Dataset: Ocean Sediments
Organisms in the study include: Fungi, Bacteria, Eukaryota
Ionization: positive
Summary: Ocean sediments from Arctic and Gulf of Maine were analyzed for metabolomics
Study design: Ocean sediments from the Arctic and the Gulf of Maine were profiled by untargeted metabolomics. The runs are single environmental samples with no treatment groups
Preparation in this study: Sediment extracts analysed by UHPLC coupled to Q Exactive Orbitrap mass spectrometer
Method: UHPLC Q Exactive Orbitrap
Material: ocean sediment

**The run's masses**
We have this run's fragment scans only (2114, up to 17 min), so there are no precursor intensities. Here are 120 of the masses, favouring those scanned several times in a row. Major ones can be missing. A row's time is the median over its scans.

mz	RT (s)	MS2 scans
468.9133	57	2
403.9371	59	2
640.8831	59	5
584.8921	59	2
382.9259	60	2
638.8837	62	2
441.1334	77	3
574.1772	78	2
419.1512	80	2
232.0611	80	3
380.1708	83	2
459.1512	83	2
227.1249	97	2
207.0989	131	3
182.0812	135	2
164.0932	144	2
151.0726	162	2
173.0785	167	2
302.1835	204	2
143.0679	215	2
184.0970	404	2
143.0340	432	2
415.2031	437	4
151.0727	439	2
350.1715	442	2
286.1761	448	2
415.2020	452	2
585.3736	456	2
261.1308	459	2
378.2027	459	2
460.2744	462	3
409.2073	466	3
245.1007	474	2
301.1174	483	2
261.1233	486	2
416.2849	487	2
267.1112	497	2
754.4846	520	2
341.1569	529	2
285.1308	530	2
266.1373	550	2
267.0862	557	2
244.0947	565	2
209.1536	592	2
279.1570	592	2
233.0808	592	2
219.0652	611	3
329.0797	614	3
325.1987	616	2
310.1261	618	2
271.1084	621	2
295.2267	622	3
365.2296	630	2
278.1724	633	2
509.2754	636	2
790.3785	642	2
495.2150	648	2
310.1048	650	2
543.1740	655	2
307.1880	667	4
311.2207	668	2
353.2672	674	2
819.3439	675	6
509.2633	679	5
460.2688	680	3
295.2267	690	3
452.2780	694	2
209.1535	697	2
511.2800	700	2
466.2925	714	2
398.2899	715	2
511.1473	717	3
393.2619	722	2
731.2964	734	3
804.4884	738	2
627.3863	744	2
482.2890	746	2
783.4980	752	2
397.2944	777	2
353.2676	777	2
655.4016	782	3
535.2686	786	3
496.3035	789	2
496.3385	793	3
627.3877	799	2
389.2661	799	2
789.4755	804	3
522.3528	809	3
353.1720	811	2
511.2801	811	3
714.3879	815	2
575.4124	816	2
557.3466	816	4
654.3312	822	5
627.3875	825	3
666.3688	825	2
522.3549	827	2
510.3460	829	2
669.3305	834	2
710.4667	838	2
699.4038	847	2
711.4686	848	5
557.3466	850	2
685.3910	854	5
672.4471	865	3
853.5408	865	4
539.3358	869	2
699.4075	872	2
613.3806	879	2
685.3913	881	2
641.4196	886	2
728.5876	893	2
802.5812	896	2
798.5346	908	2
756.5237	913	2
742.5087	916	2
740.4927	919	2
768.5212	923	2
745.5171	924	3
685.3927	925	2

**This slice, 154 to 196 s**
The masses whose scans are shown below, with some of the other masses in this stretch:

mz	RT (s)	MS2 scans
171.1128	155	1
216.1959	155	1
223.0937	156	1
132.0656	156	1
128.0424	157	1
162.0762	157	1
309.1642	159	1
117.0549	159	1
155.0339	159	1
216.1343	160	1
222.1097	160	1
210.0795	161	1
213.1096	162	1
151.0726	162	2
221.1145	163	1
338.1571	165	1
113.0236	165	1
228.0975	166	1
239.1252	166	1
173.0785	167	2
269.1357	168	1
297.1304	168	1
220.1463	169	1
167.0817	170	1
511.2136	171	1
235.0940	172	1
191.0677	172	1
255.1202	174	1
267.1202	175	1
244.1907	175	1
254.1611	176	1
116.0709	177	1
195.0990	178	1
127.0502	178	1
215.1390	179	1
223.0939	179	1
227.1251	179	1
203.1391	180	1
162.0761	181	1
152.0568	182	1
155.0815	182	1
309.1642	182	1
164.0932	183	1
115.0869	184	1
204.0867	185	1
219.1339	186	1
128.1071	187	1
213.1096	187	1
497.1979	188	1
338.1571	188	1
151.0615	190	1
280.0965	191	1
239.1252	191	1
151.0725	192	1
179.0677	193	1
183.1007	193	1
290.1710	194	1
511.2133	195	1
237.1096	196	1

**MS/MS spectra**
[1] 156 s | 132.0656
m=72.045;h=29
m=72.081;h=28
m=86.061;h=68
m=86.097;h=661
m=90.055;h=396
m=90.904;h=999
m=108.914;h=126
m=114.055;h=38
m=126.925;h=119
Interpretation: Ion C5H10NO3+, likely [M+H]+ of C5H9NO3; structure open. Some main peaks are unassigned, so the spectrum may be mixed.

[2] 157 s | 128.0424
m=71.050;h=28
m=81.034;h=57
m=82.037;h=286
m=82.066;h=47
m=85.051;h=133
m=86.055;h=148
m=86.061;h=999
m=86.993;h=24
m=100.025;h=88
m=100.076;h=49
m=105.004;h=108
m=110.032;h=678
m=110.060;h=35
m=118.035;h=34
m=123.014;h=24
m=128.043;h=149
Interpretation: Tentative composition C6H7O3+. What was isolated is the M+1 isotope of that ion.

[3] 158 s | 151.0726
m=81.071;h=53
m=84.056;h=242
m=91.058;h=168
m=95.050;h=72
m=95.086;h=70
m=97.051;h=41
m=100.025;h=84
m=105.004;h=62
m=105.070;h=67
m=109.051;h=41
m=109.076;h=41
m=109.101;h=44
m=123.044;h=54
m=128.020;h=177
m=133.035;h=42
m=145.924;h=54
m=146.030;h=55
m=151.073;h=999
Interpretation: By mass alone: 109.076 C6H9N2+, 109.051 C4H5N4+, 97.051 C3H5N4+, 95.086 C7H11+, 95.050 C6H7O+, 84.056 C3H6N3+, 81.071 C6H9+.

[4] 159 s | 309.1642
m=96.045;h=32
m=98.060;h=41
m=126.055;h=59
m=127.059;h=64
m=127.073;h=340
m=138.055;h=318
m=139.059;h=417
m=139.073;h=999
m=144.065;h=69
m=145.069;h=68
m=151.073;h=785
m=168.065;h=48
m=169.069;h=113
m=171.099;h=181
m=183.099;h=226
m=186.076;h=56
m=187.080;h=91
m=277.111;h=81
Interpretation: By mass alone: 144.065 C6H10NO3+, 138.055 C7H8NO2+, 126.055 C6H8NO2+.

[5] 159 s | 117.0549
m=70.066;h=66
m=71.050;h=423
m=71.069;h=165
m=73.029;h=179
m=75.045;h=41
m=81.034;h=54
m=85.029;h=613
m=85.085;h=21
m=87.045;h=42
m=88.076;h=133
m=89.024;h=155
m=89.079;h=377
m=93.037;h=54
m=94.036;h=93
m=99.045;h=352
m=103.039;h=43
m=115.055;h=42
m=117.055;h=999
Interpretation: Neutral losses: H2O to 99.045, C2H4 to 89.024, CH4O to 85.029, CH2O2 to 71.050. By mass alone: 103.039 C4H7O3+, 99.045 C5H7O2+, 89.024 C3H5O3+, 87.045 C4H7O2+, 85.029 C4H5O2+, 75.045 C3H7O2+, 73.029 C3H5O2+, 71.050 C4H7O+.

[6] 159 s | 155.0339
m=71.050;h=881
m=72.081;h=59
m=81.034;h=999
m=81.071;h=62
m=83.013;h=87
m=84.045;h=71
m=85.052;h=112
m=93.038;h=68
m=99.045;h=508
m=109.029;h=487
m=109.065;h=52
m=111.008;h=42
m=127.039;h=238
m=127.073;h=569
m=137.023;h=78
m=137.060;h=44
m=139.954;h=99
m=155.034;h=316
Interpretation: Likely patulin, O=C1C=C2C(=CCOC2O)O1 or a close isomer (C7H6O4, [M+H]+).
Peak formulas, by exact mass: 71.050 = C4H7O+ (loss of C3O3); 81.034 = C5H5O+ (loss of C2H2O3); 83.013 = C4H3O2+ (loss of C3H4O2); 99.045 = C5H7O2+ (loss of C2O2); 109.029 = C6H5O2+ (loss of CH2O2); 111.008 = C5H3O3+ (loss of C2H4O); 127.039 = C6H7O3+ (loss of CO); 137.023 = C7H5O3+ (loss of H2O); 155.034 = C7H7O4+ precursor
Structure candidates for C7H6O4 [M+H]+, most likely first: patulin, O=C1C=C2C(=CCOC2O)O1 49%; neopatulin, O=C1C=C2COC(O)C=C2O1 6%; none of these 45%

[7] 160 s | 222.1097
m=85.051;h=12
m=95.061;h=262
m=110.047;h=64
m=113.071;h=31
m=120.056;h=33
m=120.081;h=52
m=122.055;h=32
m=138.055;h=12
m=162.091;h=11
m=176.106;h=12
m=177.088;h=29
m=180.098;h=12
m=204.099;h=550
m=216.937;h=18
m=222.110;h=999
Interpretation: Neutral losses: H2O to 204.099. By mass alone: 113.071 C5H9N2O+.

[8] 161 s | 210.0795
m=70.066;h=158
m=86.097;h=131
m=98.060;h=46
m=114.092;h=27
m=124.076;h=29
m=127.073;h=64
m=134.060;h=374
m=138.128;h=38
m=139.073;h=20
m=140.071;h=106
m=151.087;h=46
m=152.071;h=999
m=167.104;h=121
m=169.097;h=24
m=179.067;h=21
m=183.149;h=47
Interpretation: Tentative composition C7H16NO4S+. This ion alone may not settle the call. Some main peaks are unassigned, so the spectrum may be mixed.

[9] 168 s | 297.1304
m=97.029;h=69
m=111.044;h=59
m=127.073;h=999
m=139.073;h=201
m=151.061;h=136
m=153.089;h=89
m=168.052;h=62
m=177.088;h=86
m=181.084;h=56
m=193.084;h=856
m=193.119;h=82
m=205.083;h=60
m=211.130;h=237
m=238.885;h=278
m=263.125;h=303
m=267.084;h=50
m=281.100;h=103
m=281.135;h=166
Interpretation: Neutral losses: C3H2O3 to 211.130. By mass alone: 111.044 C6H7O2+, 97.029 C5H5O2+.

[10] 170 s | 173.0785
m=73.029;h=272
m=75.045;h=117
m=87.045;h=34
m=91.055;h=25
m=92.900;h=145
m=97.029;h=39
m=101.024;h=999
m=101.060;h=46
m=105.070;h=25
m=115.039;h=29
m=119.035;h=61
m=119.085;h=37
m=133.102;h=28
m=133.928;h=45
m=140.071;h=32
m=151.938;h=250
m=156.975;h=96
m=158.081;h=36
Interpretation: Tentative composition C6H14NaO4+. This ion alone may not settle the call.

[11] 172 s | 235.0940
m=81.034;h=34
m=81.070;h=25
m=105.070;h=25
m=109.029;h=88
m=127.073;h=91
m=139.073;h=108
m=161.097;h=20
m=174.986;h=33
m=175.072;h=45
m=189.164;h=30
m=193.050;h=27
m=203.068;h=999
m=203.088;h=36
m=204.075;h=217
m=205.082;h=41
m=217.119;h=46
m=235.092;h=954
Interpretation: Neutral losses: CH4O to 203.068. By mass alone: 109.029 C6H5O2+.

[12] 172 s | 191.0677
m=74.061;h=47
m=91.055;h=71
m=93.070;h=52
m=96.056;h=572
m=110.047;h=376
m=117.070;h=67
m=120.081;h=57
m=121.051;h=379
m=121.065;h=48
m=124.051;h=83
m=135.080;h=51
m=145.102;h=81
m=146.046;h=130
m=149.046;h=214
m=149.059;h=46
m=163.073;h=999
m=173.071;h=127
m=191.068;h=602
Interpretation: Tentative composition C7H7N6O+. Possibly formed in the source.
Peak formulas, by exact mass: 96.056 = C4H6N3+ (loss of C3HN3O); 121.051 = C5H5N4+ (loss of C2H2N2O); 124.051 = C5H6N3O+ (loss of C2HN3); 146.046 = C6H4N5+ (loss of CH3NO); 149.046 = C6H5N4O+ (loss of CH2N2); 163.073 = C6H7N6+ (loss of CO); 191.068 = C7H7N6O+ precursor

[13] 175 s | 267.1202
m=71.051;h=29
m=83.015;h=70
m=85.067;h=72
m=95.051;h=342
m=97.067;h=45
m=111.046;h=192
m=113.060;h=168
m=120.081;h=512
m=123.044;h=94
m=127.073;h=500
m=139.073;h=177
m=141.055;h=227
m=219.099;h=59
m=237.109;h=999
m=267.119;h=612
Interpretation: Neutral losses: CH2O to 237.109. By mass alone: 141.055 C7H9O3+, 120.081 C8H10N+, 113.060 C6H9O2+. Commonly read as 120.081 (phenylalanine immonium), though other structures fit.

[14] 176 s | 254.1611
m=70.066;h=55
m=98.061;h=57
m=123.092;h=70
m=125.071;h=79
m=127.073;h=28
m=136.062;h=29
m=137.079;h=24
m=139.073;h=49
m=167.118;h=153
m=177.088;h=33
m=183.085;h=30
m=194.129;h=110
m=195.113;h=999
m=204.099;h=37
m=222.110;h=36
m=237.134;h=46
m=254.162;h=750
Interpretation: Tentatively Verpacamide A, NC(N)=NCCCC1NC(=O)C2CCCN2C1=O or a related isomer (C11H19N5O2, [M+H]+). Likely class: Carboxylic acids and derivatives.
Peak formulas, by exact mass: 70.066 = C4H8N+ (loss of C7H12N4O2); 98.061 = C5H8NO+ (loss of C6H12N4O); 123.092 = C7H11N2+ (loss of C4H9N3O2); 125.071 = C6H9N2O+ (loss of C5H11N3O); 167.118 = C9H15N2O+ (loss of C2H5N3O); 194.129 = C10H16N3O+ (loss of CH4N2O); 195.113 = C10H15N2O2+ (loss of CH5N3); 237.134 = C11H17N4O2+ (loss of NH3); 254.162 = C11H20N5O2+ precursor

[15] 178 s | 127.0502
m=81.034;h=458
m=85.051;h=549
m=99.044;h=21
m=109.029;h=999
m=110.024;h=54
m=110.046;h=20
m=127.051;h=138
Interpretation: Ion C5H7N2O2+, likely [M+H]+ of C5H6N2O2; structure open.

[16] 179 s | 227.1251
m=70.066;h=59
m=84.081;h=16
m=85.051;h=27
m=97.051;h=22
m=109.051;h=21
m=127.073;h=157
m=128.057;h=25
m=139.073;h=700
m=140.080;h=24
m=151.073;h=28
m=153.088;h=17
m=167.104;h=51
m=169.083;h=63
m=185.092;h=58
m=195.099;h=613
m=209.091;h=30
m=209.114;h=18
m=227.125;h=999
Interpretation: Tentative composition C8H15N6O2+.
Peak formulas, by exact mass: 70.066 = C4H8N+ (loss of C4H7N5O2); 167.104 = C6H11N6+ (loss of C2H4O2); 195.099 = C7H11N6O+ (loss of CH4O); 227.125 = C8H15N6O2+ precursor

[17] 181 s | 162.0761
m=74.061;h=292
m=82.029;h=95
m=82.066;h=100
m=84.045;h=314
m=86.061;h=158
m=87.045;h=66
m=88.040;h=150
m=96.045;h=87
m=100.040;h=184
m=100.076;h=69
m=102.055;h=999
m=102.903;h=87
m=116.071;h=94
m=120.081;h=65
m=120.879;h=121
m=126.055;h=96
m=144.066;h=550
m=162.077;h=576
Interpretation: The ion is C6H12NO4+.
Peak formulas, by exact mass: 74.061 = C3H8NO+ (loss of C3H4O3); 82.029 = C4H4NO+; 82.066 = C5H8N+ (loss of CH4O4); 84.045 = C4H6NO+ (loss of C2H6O3); 86.061 = C4H8NO+ (loss of C2H4O3); 87.045 = C4H7O2+ (loss of C2H5NO2); 88.040 = C3H6NO2+ (loss of C3H6O2); 96.045 = C5H6NO+; 100.040 = C4H6NO2+ (loss of C2H6O2); 100.076 = C5H10NO+ (loss of CH2O3); 102.055 = C4H8NO2+ (loss of C2H4O2); 116.071 = C5H10NO2+ (loss of CH2O2); 126.055 = C6H8NO2+ (loss of 2 H2O); 144.066 = C6H10NO3+ (loss of H2O); 162.077 = C6H12NO4+ precursor

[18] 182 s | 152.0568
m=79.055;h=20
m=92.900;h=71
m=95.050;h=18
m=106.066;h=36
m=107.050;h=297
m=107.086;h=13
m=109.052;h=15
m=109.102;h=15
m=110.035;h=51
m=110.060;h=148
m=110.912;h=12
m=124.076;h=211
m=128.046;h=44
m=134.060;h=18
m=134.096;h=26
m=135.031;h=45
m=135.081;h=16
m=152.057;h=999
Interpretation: The ion is C5H6N5O+.

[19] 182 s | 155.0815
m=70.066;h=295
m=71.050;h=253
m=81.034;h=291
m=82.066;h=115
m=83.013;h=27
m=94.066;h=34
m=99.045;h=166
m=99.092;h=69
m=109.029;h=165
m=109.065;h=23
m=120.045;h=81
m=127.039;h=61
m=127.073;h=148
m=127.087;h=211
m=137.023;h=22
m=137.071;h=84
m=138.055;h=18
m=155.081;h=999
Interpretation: The ion is C7H11N2O2+.
Peak formulas, by exact mass: 70.066 = C4H8N+ (loss of C3H3NO2); 71.050 = C4H7O+ (loss of C3H4N2O); 81.034 = C5H5O+ (loss of C2H6N2O); 82.066 = C5H8N+ (loss of C2H3NO2); 83.013 = C4H3O2+ (loss of C3H8N2); 94.066 = C6H8N+ (loss of CH3NO2); 99.045 = C5H7O2+ (loss of C2H4N2); 99.092 = C5H11N2+ (loss of C2O2); 109.029 = C6H5O2+ (loss of CH6N2); 120.045 = C7H6NO+ (loss of H2O + NH3); 127.087 = C6H11N2O+ (loss of CO); 137.071 = C7H9N2O+ (loss of H2O); 138.055 = C7H8NO2+ (loss of NH3); 155.081 = C7H11N2O2+ precursor
Structure candidates for C7H10N2O2 [M+H]+, most likely first: Cyclo-prolylglycine, O=C1NCC(=O)N2CCCC12 28%; 3-prop-2-enylpiperazine-2,5-dione, C=CCC1NC(=O)CNC1=O 6%; 6,7,8,8a-tetrahydro-4H-pyrrolo[1,2-a]pyrazine-1,3-dione, O=C1CN2CCCC2C(=O)N1 3%; none of these 63%

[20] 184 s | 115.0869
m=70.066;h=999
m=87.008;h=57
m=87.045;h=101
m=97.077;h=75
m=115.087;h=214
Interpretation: The ion is C5H11N2O+. Likely class: Carboxylic acids and derivatives.
Peak formulas, by exact mass: 70.066 = C4H8N+ (loss of CH3NO); 97.077 = C5H9N2+ (loss of H2O); 115.087 = C5H11N2O+ precursor
Structure candidates, most likely first: 3-aminopiperidin-2-one, NC1CCCNC1=O as [M+H]+ 18%; Ornithine, NCCCC(N)C(=O)O as [M+H-H2O]+ 10%; none of these 72%

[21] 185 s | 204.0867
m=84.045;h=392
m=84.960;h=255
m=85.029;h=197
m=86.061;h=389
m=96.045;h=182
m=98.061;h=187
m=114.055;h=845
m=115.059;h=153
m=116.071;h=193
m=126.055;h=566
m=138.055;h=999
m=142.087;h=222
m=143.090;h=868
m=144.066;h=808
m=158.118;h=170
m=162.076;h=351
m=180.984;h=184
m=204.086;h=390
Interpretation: The ion is C8H14NO5+.
Peak formulas, by exact mass: 84.045 = C4H6NO+ (loss of C4H8O4); 85.029 = C4H5O2+ (loss of C4H9NO3); 86.061 = C4H8NO+ (loss of C4H6O4); 96.045 = C5H6NO+ (loss of C3H8O4); 98.061 = C5H8NO+ (loss of C3H6O4); 114.055 = C5H8NO2+ (loss of C3H6O3); 116.071 = C5H10NO2+ (loss of C3H4O3); 126.055 = C6H8NO2+ (loss of C2H6O3); 138.055 = C7H8NO2+; 142.087 = C7H12NO2+ (loss of CH2O3); 144.066 = C6H10NO3+ (loss of C2H4O2); 162.076 = C6H12NO4+ (loss of C2H2O); 204.086 = C8H14NO5+ precursor

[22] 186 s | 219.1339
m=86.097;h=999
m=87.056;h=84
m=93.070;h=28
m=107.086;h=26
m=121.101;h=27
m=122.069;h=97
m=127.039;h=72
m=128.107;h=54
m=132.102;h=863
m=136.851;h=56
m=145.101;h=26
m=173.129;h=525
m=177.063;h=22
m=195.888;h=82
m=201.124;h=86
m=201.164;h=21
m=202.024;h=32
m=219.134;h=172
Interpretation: Tentatively Serylleucine, CC(C)CC(NC(=O)C(N)CO)C(=O)O or a related isomer (C9H18N2O4, [M+H]+). Likely class: Carboxylic acids and derivatives.
Peak formulas, by exact mass: 86.097 = C5H12N+ (loss of C4H7NO4); 87.056 = C3H7N2O+ (loss of C6H12O3); 127.039 = C6H7O3+; 128.107 = C7H14NO+ (loss of C2H5NO3); 132.102 = C6H14NO2+ (loss of C3H5NO2); 173.129 = C8H17N2O2+ (loss of CH2O2); 201.124 = C9H17N2O3+ (loss of H2O); 219.134 = C9H19N2O4+ precursor

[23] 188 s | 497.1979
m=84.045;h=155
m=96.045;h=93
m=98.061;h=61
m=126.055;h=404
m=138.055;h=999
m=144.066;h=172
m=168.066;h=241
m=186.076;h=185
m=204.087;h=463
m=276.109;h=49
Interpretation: C19H32N2O13, seen as [M+H]+. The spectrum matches (NAG)(NAM)-None, CC(=O)NC1C(OC2C(CO)OC(O)C(NC(C)=O)C2OC(C)C(=O)O)OC(CO)C(O)C1O (MSI level 2).
Peak formulas, by exact mass: 84.045 = C4H6NO+; 98.061 = C5H8NO+; 126.055 = C6H8NO2+; 138.055 = C7H8NO2+; 144.066 = C6H10NO3+; 168.066 = C8H10NO3+; 186.076 = C8H12NO4+; 204.087 = C8H14NO5+ HexNAc oxonium; 276.109 = C11H18NO7+ from *C1C(CO)OC(O)C(NC(C)=O)C1OC(C)C(=O)O

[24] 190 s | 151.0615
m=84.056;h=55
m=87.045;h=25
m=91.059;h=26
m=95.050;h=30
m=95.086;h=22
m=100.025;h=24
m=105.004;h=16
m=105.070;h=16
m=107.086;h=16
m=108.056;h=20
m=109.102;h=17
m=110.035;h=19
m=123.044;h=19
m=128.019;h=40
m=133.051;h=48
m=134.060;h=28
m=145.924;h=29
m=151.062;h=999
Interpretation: Tentative composition C6H7N4O+.

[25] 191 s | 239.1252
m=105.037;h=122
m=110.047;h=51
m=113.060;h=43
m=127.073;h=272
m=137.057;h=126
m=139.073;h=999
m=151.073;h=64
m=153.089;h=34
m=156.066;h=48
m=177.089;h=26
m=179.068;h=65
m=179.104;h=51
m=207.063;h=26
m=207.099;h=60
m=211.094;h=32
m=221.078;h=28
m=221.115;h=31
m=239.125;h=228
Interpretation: Tentative formulas, best first: C11H20NaO4+, score 0.10.

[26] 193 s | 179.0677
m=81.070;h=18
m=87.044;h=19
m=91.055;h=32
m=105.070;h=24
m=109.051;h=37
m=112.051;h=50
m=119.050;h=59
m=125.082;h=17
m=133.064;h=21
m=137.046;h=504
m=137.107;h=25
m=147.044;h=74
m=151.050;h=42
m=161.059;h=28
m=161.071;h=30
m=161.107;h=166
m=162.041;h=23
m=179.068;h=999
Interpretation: Tentative composition C6H7N6O+.
Peak formulas, by exact mass: 109.051 = C4H5N4+ (loss of C2H2N2O); 112.051 = C4H6N3O+ (loss of C2HN3); 137.046 = C5H5N4O+ (loss of CH2N2); 162.041 = C6H4N5O+ (loss of NH3); 179.068 = C6H7N6O+ precursor

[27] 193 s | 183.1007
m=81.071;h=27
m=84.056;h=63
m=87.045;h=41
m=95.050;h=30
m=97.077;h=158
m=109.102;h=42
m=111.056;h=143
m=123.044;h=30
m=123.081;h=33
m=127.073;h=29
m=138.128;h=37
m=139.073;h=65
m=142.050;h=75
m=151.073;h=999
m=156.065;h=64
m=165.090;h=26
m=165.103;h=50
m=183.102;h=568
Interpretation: By mass alone: 111.056 C5H7N2O+, 84.056 C3H6N3+.

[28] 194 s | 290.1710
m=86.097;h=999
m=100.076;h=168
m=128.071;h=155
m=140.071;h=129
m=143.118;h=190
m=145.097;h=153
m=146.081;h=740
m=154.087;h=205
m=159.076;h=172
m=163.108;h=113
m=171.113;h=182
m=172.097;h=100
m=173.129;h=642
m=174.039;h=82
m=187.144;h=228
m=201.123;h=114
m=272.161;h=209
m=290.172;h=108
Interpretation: Ion C12H24N3O5+, likely [M+H]+ of C12H23N3O5; structure open.
Peak formulas, by exact mass: 86.097 = C5H12N+; 100.076 = C5H10NO+ (loss of C7H14N2O4); 128.071 = C6H10NO2+ (loss of C6H14N2O3); 140.071 = C7H10NO2+ (loss of C5H14N2O3); 143.118 = C7H15N2O+ (loss of C5H9NO4); 145.097 = C6H13N2O2+ (loss of C6H11NO3); 146.081 = C6H12NO3+ (loss of C6H12N2O2); 154.087 = C8H12NO2+ (loss of C4H12N2O3); 159.076 = C6H11N2O3+ (loss of C6H13NO2); 163.108 = C6H15N2O3+ (loss of C6H9NO2); 171.113 = C8H15N2O2+ (loss of C4H9NO3); 172.097 = C8H14NO3+ (loss of C4H10N2O2); 173.129 = C8H17N2O2+ (loss of C4H7NO3); 187.144 = C9H19N2O2+ (loss of C3H5NO3); 201.123 = C9H17N2O3+ (loss of C3H7NO2); 272.161 = C12H22N3O4+ (loss of H2O); 290.172 = C12H24N3O5+ precursor

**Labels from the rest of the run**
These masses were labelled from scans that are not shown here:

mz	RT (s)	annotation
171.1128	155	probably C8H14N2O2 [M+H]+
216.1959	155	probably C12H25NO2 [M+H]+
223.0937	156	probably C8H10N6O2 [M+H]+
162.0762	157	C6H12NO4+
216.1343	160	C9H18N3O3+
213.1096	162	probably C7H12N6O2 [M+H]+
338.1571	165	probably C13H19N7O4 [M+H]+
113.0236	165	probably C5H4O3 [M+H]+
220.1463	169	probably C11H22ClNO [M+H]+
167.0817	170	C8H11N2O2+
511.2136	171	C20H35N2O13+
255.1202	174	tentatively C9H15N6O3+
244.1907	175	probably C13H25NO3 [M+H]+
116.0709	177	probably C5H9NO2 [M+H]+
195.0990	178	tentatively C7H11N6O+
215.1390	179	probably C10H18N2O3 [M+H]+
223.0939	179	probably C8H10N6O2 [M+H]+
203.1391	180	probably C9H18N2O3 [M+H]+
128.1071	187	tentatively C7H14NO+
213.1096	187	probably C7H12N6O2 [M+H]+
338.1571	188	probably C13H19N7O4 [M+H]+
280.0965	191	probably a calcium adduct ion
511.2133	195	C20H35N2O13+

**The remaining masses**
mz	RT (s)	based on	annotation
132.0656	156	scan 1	probably C5H9NO3 [M+H]+ (the spectrum may be mixed)
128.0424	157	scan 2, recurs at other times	perhaps an isotope peak of C6H7O3+ (perhaps background, or a peak's tail)
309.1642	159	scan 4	no label
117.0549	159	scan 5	no label
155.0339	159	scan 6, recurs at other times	likely patulin or an isomer, C7H6O4 [M+H]+ (perhaps background, or a peak's tail)
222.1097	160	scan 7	no label
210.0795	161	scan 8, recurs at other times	tentatively C7H16NO4S+ (the spectrum may be mixed) (perhaps background, or a peak's tail)
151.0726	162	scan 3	no label
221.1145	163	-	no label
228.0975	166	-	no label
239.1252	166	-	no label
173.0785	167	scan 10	tentatively C6H14NaO4+
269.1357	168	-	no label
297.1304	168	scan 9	no label
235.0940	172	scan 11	no label
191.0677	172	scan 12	tentatively C7H7N6O+
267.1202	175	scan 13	no label
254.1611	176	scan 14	tentatively Verpacamide A or an isomer, C11H19N5O2 [M+H]+
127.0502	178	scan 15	probably C5H6N2O2 [M+H]+
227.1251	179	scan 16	tentatively C8H15N6O2+
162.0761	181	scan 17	C6H12NO4+
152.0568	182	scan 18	probably C5H6N5O+
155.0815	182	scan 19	C7H11N2O2+
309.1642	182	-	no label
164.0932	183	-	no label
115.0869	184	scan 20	C5H11N2O+
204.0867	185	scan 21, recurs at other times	C8H14NO5+ (perhaps background, or a peak's tail)
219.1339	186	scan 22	tentatively Serylleucine or an isomer, C9H18N2O4 [M+H]+
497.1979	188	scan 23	putatively (NAG)(NAM)-None, C19H32N2O13 [M+H]+
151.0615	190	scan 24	tentatively C6H7N4O+
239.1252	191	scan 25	no label
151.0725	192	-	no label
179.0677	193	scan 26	tentatively C6H7N6O+
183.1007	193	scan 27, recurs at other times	no label (perhaps background, or a peak's tail)
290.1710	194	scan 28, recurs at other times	probably C12H23N3O5 [M+H]+ (perhaps background, or a peak's tail)
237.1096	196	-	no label